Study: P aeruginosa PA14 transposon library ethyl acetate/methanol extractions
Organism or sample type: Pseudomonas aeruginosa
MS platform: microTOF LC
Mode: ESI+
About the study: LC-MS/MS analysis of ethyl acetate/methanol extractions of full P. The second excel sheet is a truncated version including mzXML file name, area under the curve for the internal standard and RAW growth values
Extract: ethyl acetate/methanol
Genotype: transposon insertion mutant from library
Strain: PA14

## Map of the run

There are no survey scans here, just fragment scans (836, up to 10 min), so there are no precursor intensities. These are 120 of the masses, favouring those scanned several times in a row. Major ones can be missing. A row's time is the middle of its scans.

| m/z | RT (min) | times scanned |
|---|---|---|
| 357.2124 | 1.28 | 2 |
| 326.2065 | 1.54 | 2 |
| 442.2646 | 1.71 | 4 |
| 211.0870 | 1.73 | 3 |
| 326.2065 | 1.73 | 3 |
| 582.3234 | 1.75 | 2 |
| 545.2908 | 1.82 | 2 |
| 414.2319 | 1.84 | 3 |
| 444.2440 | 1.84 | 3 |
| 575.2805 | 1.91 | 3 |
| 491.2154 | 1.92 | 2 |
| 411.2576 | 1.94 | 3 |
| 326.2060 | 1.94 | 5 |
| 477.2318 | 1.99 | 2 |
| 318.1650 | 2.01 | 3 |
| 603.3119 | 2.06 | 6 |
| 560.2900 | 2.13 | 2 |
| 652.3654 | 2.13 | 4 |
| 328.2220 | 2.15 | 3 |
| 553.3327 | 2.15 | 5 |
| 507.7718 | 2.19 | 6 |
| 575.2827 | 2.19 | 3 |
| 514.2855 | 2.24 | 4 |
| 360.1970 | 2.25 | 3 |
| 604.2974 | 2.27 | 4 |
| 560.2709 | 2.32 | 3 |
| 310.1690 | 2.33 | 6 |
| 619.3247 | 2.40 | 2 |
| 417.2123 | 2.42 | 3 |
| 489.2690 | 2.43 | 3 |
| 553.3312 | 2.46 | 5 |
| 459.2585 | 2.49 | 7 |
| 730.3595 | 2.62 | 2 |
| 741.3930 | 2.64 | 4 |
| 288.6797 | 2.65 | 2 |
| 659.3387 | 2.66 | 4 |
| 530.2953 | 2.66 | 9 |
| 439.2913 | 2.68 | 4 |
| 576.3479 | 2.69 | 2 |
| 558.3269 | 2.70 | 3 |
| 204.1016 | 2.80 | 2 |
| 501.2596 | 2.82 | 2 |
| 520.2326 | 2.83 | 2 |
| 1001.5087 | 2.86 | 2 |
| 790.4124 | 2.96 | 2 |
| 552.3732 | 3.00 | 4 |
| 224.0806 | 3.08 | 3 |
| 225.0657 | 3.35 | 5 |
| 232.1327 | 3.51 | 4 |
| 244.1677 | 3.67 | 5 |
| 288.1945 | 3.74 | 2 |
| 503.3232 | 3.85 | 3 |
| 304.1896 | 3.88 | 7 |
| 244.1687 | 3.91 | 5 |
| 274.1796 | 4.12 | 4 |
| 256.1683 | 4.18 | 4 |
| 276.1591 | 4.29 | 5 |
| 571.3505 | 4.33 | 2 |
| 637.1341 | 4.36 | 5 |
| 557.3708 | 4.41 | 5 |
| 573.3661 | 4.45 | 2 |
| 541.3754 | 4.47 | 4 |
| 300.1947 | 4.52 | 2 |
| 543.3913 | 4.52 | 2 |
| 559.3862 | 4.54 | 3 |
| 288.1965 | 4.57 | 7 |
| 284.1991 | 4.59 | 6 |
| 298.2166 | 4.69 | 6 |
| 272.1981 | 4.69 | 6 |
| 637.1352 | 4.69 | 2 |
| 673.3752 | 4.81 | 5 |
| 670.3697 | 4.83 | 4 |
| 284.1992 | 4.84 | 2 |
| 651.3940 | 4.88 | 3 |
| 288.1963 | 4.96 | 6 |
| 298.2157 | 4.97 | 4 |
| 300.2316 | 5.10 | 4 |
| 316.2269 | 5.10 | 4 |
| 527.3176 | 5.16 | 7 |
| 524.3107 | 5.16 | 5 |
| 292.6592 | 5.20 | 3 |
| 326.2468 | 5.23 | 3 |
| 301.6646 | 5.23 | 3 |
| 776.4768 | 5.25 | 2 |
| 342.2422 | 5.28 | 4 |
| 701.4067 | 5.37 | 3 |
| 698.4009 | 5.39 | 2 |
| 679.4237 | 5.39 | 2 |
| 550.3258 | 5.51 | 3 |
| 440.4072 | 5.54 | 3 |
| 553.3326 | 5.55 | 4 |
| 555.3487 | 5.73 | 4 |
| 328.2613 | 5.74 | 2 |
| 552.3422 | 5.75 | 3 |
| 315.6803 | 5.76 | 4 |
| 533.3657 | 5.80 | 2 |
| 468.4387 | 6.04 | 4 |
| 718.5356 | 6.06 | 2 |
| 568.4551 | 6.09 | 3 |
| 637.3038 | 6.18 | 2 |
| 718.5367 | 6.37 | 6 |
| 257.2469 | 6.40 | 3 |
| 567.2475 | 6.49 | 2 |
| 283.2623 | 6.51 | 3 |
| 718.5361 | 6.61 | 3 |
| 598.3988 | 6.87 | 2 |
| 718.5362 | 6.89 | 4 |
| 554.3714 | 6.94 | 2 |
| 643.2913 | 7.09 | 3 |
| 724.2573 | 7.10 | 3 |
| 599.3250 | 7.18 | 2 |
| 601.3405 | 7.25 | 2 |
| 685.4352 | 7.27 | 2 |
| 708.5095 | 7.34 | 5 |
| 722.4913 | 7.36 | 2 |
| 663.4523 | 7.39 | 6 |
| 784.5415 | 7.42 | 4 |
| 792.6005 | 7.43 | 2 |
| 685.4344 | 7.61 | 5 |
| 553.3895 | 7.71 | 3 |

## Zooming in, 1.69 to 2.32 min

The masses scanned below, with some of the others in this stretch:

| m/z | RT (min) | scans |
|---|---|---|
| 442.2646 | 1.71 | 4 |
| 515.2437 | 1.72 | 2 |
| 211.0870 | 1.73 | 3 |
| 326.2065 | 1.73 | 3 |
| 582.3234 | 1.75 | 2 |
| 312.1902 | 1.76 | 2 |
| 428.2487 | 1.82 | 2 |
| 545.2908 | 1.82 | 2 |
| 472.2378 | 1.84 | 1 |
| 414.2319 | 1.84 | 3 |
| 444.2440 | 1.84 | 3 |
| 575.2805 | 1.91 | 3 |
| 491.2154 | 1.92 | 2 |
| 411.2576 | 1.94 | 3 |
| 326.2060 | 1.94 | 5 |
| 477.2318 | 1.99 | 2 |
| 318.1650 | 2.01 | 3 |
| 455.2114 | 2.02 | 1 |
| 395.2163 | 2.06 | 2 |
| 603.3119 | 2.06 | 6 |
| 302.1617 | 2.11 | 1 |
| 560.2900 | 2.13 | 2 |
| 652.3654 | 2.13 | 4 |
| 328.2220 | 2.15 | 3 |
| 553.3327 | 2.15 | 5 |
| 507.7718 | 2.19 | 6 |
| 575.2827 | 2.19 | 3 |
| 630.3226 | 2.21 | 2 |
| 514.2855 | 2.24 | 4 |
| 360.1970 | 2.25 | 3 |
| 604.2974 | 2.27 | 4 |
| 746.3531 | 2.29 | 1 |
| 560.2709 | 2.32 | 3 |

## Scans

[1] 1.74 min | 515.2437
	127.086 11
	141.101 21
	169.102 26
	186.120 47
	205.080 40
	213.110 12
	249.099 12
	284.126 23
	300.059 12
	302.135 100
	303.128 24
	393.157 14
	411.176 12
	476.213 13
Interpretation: Ion C21H35N6O9+, likely [M+H]+ of C21H34N6O9; structure open. This scan alone may not settle the call. (p = 0.77).
Peak assignments:
300.059: C9H10N5O7+
284.126: C12H18N3O5+
169.102: C13H13+
141.101: C7H13N2O+
127.086: C6H11N2O+
Ranked candidates for C21H34N6O9 [M+H]+:
0.15 CC(C)C(NC(=O)C(N)CC(N)=O)C(=O)N1CCCC1C(=O)NCC(=O)NC(CCC(=O)O)C(=O)O (in silico)
0.85 other

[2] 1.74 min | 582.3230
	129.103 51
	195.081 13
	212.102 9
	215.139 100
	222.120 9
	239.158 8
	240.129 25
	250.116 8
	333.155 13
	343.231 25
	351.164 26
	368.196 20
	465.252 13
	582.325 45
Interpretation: Ion C26H44N7O8+, likely [M+H]+ of C26H43N7O8; structure open. (p = 0.92). Likely class: Polypeptides. This scan alone may not settle the call.
Peak assignments:
582.325: C26H44N7O8+ precursor
368.196: C16H26N5O5+
240.129: C6H18N5O5+
239.158: C9H23N2O5+
222.120: C6H16N5O4+
215.139: C10H19N2O3+
212.102: C9H14N3O3+
129.103: C6H13N2O+
Ranked candidates for C26H43N7O8 [M+H]+:
0.15 CC(C)C(NC(=O)C1CCCN1C(=O)C(CCCCN)NC(=O)C(CCC(N)=O)NC(=O)C1CCC(=O)N1)C(=O)O (in silico)
0.85 other

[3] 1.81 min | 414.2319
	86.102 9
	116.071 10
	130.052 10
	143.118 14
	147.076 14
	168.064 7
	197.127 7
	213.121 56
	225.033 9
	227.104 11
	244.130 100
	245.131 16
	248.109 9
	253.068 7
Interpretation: Ion C18H32N5O6+, likely [M+H]+ of C18H31N5O6; structure open. (p = 0.90). Likely class: Polypeptides. This scan alone may not settle the call.
Peak assignments:
253.068: C12H13O6+
244.130: C10H18N3O4+
197.127: C10H17N2O2+
147.076: C5H11N2O3+
143.118: C7H15N2O+
130.052: C5H8NO3+
116.071: C5H10NO2+
Ranked candidates for C18H31N5O6 [M+H]+:
0.10 CCC(C)C(NC(=O)CN)C(=O)N1CCCC1C(=O)NC(CCC(N)=O)C(=O)O (in silico)
0.09 CC(C)CC(NC(=O)CN)C(=O)N1CCCC1C(=O)NC(CCC(N)=O)C(=O)O (in silico)
0.81 other

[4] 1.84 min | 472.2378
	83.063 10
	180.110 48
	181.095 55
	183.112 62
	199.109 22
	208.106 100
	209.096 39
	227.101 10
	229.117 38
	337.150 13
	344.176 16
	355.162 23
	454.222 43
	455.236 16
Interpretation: Ion formula probably C20H34N5O8+. This scan alone may not settle the call. (p = 0.64).
Peak assignments:
355.162: C15H23N4O6+
344.176: C10H26N5O8+
337.150: C15H21N4O5+
229.117: C10H17N2O4+
227.101: C10H15N2O4+
209.096: C15H13O+
199.109: C9H15N2O3+
183.112: C9H15N2O2+

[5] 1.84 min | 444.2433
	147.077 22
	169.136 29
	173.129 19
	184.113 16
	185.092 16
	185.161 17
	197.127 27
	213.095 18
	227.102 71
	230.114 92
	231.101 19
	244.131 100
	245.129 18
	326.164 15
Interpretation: Ion C19H34N5O7+, likely [M+H]+ of C19H33N5O7; structure open. This scan alone may not settle the call. (p = 0.85).
Peak assignments:
231.101: C14H15O3+
230.114: C9H16N3O4+
227.102: C10H15N2O4+
197.127: C10H17N2O2+
185.092: C8H13N2O3+
184.113: C13H14N+
173.129: C8H17N2O2+
147.077: C5H11N2O3+
Ranked candidates for C19H33N5O7 [M+H]+:
0.06 CC(C)C(NC(=O)C(N)C(C)O)C(=O)N1CCCC1C(=O)NC(CCC(N)=O)C(=O)O (in silico)
0.04 CCC(C)C(NC(=O)C(N)CO)C(=O)N1CCCC1C(=O)NC(CCC(N)=O)C(=O)O (in silico)
0.90 other

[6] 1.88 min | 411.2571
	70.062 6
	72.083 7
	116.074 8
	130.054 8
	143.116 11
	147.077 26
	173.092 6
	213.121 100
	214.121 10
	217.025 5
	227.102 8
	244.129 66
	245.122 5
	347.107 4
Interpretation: Ion C20H35N4O5+, likely [M+H]+ of C20H34N4O5; structure open. (p = 0.77).
Peak assignments:
245.122: C9H17N4O4+
244.129: C10H18N3O4+
227.102: C10H15N2O4+
173.092: C7H13N2O3+
147.077: C5H11N2O3+
143.116: C7H15N2O+
72.083: C4H10N+
Ranked candidates for C20H34N4O5 [M+H]+:
0.16 CC(C)C(N)C(=O)NC(C(=O)N1CCCC1C(=O)N1CCCC1C(=O)O)C(C)C
0.84 other

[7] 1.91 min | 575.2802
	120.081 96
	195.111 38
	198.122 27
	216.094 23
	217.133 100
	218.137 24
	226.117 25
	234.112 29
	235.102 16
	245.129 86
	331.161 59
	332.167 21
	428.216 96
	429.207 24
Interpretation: [M+H]+ of C27H38N6O8; a weak lead is NC(=O)CCC(NC(=O)C1CCCN1C(=O)C1CCCN1C(=O)C(N)Cc1ccccc1)C(=O)NC(CO)C(=O)O or something close to it. This scan alone may not settle the call. (p = 0.55).
Peak assignments:
245.129: C14H17N2O2+
235.102: C7H15N4O5+
234.112: C13H16NO3+
217.133: C13H17N2O+
120.081: C8H10N+

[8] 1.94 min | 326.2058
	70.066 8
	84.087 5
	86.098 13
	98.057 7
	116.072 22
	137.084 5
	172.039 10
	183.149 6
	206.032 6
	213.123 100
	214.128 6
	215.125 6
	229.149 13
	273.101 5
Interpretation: Ion C16H28N3O4+, likely [M+H]+ of C16H27N3O4; structure open. (p = 0.78).
Peak assignments:
213.123: C10H17N2O3+
183.149: C10H19N2O+
172.039: C10H6NO2+
116.072: C5H10NO2+
86.098: C5H12N+
70.066: C4H8N+
Ranked candidates for C16H27N3O4 [M+H]+:
0.33 Ile-Pro-Pro, CCC(C)C(N)C(=O)N1CCCC1C(=O)N1CCCC1C(=O)O
0.30 Leu-Pro-Pro, CC(C)CC(N)C(=O)N1CCCC1C(=O)N1CCCC1C(=O)O
0.37 other

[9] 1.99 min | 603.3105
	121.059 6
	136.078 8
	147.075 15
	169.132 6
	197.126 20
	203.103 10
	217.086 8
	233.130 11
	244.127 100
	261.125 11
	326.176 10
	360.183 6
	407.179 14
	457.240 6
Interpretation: [M+H]+ of C29H42N6O8; probably CC(C)C(N)C(=O)N1CCCC1C(=O)NC(Cc1ccc(O)cc1)C(=O)N1CCCC1C(=O)NC(CCC(N)=O)C(=O)O or a near isomer. (p = 0.71). Likely class: Polypeptides. This scan alone may not settle the call.
Peak assignments:
407.179: C20H27N2O7+
326.176: C20H24NO3+
217.086: C13H13O3+
197.126: C5H17N4O4+

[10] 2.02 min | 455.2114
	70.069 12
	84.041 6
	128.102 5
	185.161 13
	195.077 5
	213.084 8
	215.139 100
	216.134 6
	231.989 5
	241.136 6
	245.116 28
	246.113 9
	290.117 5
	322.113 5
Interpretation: Ion C20H31N4O8+, likely [M+H]+ of C20H30N4O8; structure open. This scan alone may not settle the call. (p = 0.74).
Peak assignments:
246.113: C14H16NO3+
241.136: C15H17N2O+
216.134: C9H18N3O3+
215.139: C10H19N2O3+
195.077: C9H11N2O3+
Ranked candidates for C20H30N4O8 [M+H]+:
0.16 CC(C)C(NC(=O)C1CCCN1C(=O)C(CCC(=O)O)NC(=O)C1CCC(=O)N1)C(=O)O (in silico)
0.84 other

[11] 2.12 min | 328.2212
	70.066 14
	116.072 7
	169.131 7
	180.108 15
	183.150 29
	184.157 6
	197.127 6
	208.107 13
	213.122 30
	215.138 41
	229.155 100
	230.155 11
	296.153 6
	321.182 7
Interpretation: Ion formula probably C16H30N3O4+. (p = 0.61).
Peak assignments:
230.155: C15H20NO+
229.155: C11H21N2O3+ (C5H9NO lost)
215.138: C10H19N2O3+
213.122: C10H17N2O3+
197.127: C10H17N2O2+
183.150: C10H19N2O+
116.072: C5H10NO2+
70.066: C4H8N+
Ranked candidates for C16H29N3O4 [M+H]+:
0.21 Diprotin B, CC(C)CC(NC(=O)C1CCCN1C(=O)C(N)C(C)C)C(=O)O
0.15 CCC(C)C(NC(=O)C1CCCN1C(=O)C(N)C(C)C)C(=O)O
0.07 Ile-Pro-Val, CCC(C)C(N)C(=O)N1CCCC1C(=O)NC(C(=O)O)C(C)C
0.57 other

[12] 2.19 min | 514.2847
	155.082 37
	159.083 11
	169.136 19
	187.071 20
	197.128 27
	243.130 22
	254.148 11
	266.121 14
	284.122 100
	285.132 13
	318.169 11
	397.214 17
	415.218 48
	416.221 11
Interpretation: Ion C23H40N5O8+, likely [M+H]+ of C23H39N5O8; structure open. This scan alone may not settle the call. (p = 0.89).
Peak assignments:
415.218: C18H31N4O7+ (C5H9NO lost)
243.130: C6H19N4O6+
197.128: C10H17N2O2+
187.071: C7H11N2O4+
155.082: C7H11N2O2+

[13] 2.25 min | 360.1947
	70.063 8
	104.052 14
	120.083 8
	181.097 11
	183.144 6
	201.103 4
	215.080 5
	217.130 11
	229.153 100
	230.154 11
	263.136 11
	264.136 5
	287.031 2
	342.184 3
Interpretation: Ion C16H30N3O4S+, likely [M+H]+ of C16H29N3O4S; structure open. (p = 0.87).
Peak assignments:
229.153: C11H21N2O3+
181.097: C9H13N2O2+
120.083: C5H14NS+
104.052: C4H10NS+
70.063: C4H8N+
Ranked candidates for C16H29N3O4S [M+H]+:
0.26 Met-Pro-Ile, CCC(C)C(NC(=O)C1CCCN1C(=O)C(N)CCSC)C(=O)O
0.21 Met-Pro-Leu, CSCCC(N)C(=O)N1CCCC1C(=O)NC(CC(C)C)C(=O)O
0.53 other

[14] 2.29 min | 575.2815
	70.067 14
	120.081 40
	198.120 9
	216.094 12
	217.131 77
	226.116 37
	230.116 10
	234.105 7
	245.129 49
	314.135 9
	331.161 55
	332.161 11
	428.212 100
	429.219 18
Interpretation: [M+H]+ of C27H38N6O8; probably NC(=O)CCC(NC(=O)C1CCCN1C(=O)C1CCCN1C(=O)C(N)Cc1ccccc1)C(=O)NC(CO)C(=O)O or a near isomer. (p = 0.74). Likely class: Polypeptides.
Peak assignments:
429.219: C20H33N2O8+
245.129: C14H17N2O2+
234.105: C15H12N3+
120.081: C8H10N+
70.067: C4H8N+

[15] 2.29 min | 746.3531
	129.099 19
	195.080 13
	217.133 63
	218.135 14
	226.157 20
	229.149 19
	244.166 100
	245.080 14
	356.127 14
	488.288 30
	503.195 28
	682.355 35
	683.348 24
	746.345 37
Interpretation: Ion C35H52N7O9S+, likely [M+H]+ of C35H51N7O9S; structure open. This scan alone may not settle the call. (p = 0.73).
Peak assignments:
244.166: C11H22N3O3+
229.149: C10H21N4S+
217.133: C13H17N2O+
Ranked candidates for C35H51N7O9S [M+H]+:
0.14 CS(=O)CCC(NC(=O)C1CCC(=O)N1)C(=O)N1CCCC1C(=O)NC(Cc1ccccc1)C(=O)N1CCCC1C(=O)NC(CCCCN)C(=O)O (in silico)
0.86 other

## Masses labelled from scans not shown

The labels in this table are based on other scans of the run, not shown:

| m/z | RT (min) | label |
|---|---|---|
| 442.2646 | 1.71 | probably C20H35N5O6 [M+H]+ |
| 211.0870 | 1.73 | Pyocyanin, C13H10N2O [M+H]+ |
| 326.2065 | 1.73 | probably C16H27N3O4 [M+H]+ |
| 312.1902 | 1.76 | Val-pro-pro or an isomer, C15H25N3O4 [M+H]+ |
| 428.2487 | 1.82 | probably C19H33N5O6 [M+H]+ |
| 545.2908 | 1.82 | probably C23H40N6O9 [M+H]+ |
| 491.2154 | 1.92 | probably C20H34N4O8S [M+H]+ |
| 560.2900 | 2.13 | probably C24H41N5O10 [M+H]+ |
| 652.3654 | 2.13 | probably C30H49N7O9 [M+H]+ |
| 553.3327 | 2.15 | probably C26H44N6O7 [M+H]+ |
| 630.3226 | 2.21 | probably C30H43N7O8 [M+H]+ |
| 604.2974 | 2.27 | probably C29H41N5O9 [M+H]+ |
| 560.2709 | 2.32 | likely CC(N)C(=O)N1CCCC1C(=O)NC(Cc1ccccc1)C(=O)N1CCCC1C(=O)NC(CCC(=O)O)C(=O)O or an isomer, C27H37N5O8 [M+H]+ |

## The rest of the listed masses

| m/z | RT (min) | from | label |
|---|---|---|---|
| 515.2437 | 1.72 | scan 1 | probably C21H34N6O9 [M+H]+ |
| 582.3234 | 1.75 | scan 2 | probably C26H43N7O8 [M+H]+ |
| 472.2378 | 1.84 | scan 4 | tentatively C20H34N5O8+ |
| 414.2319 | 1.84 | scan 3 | probably C18H31N5O6 [M+H]+ |
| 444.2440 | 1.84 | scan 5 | probably C19H33N5O7 [M+H]+ |
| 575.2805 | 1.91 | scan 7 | tentatively NC(=O)CCC(NC(=O)C1CCCN1C(=O)C1CCCN1C(=O)C(N)Cc1ccccc1)C(=O)NC(CO)C(=O)O or an isomer, C27H38N6O8 [M+H]+ |
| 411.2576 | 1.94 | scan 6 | probably C20H34N4O5 [M+H]+ |
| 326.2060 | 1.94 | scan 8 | probably C16H27N3O4 [M+H]+ |
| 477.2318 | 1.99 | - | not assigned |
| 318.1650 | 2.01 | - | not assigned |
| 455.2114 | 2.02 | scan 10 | probably C20H30N4O8 [M+H]+ |
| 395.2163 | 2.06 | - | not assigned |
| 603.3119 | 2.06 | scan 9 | likely CC(C)C(N)C(=O)N1CCCC1C(=O)NC(Cc1ccc(O)cc1)C(=O)N1CCCC1C(=O)NC(CCC(N)=O)C(=O)O or an isomer, C29H42N6O8 [M+H]+ |
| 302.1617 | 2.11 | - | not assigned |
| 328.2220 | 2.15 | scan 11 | tentatively C16H30N3O4+ |
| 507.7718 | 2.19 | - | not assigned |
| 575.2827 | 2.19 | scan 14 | likely NC(=O)CCC(NC(=O)C1CCCN1C(=O)C1CCCN1C(=O)C(N)Cc1ccccc1)C(=O)NC(CO)C(=O)O or an isomer, C27H38N6O8 [M+H]+ |
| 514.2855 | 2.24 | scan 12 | probably C23H39N5O8 [M+H]+ |
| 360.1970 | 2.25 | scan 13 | probably C16H29N3O4S [M+H]+ |
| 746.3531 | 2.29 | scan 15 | probably C35H51N7O9S [M+H]+ |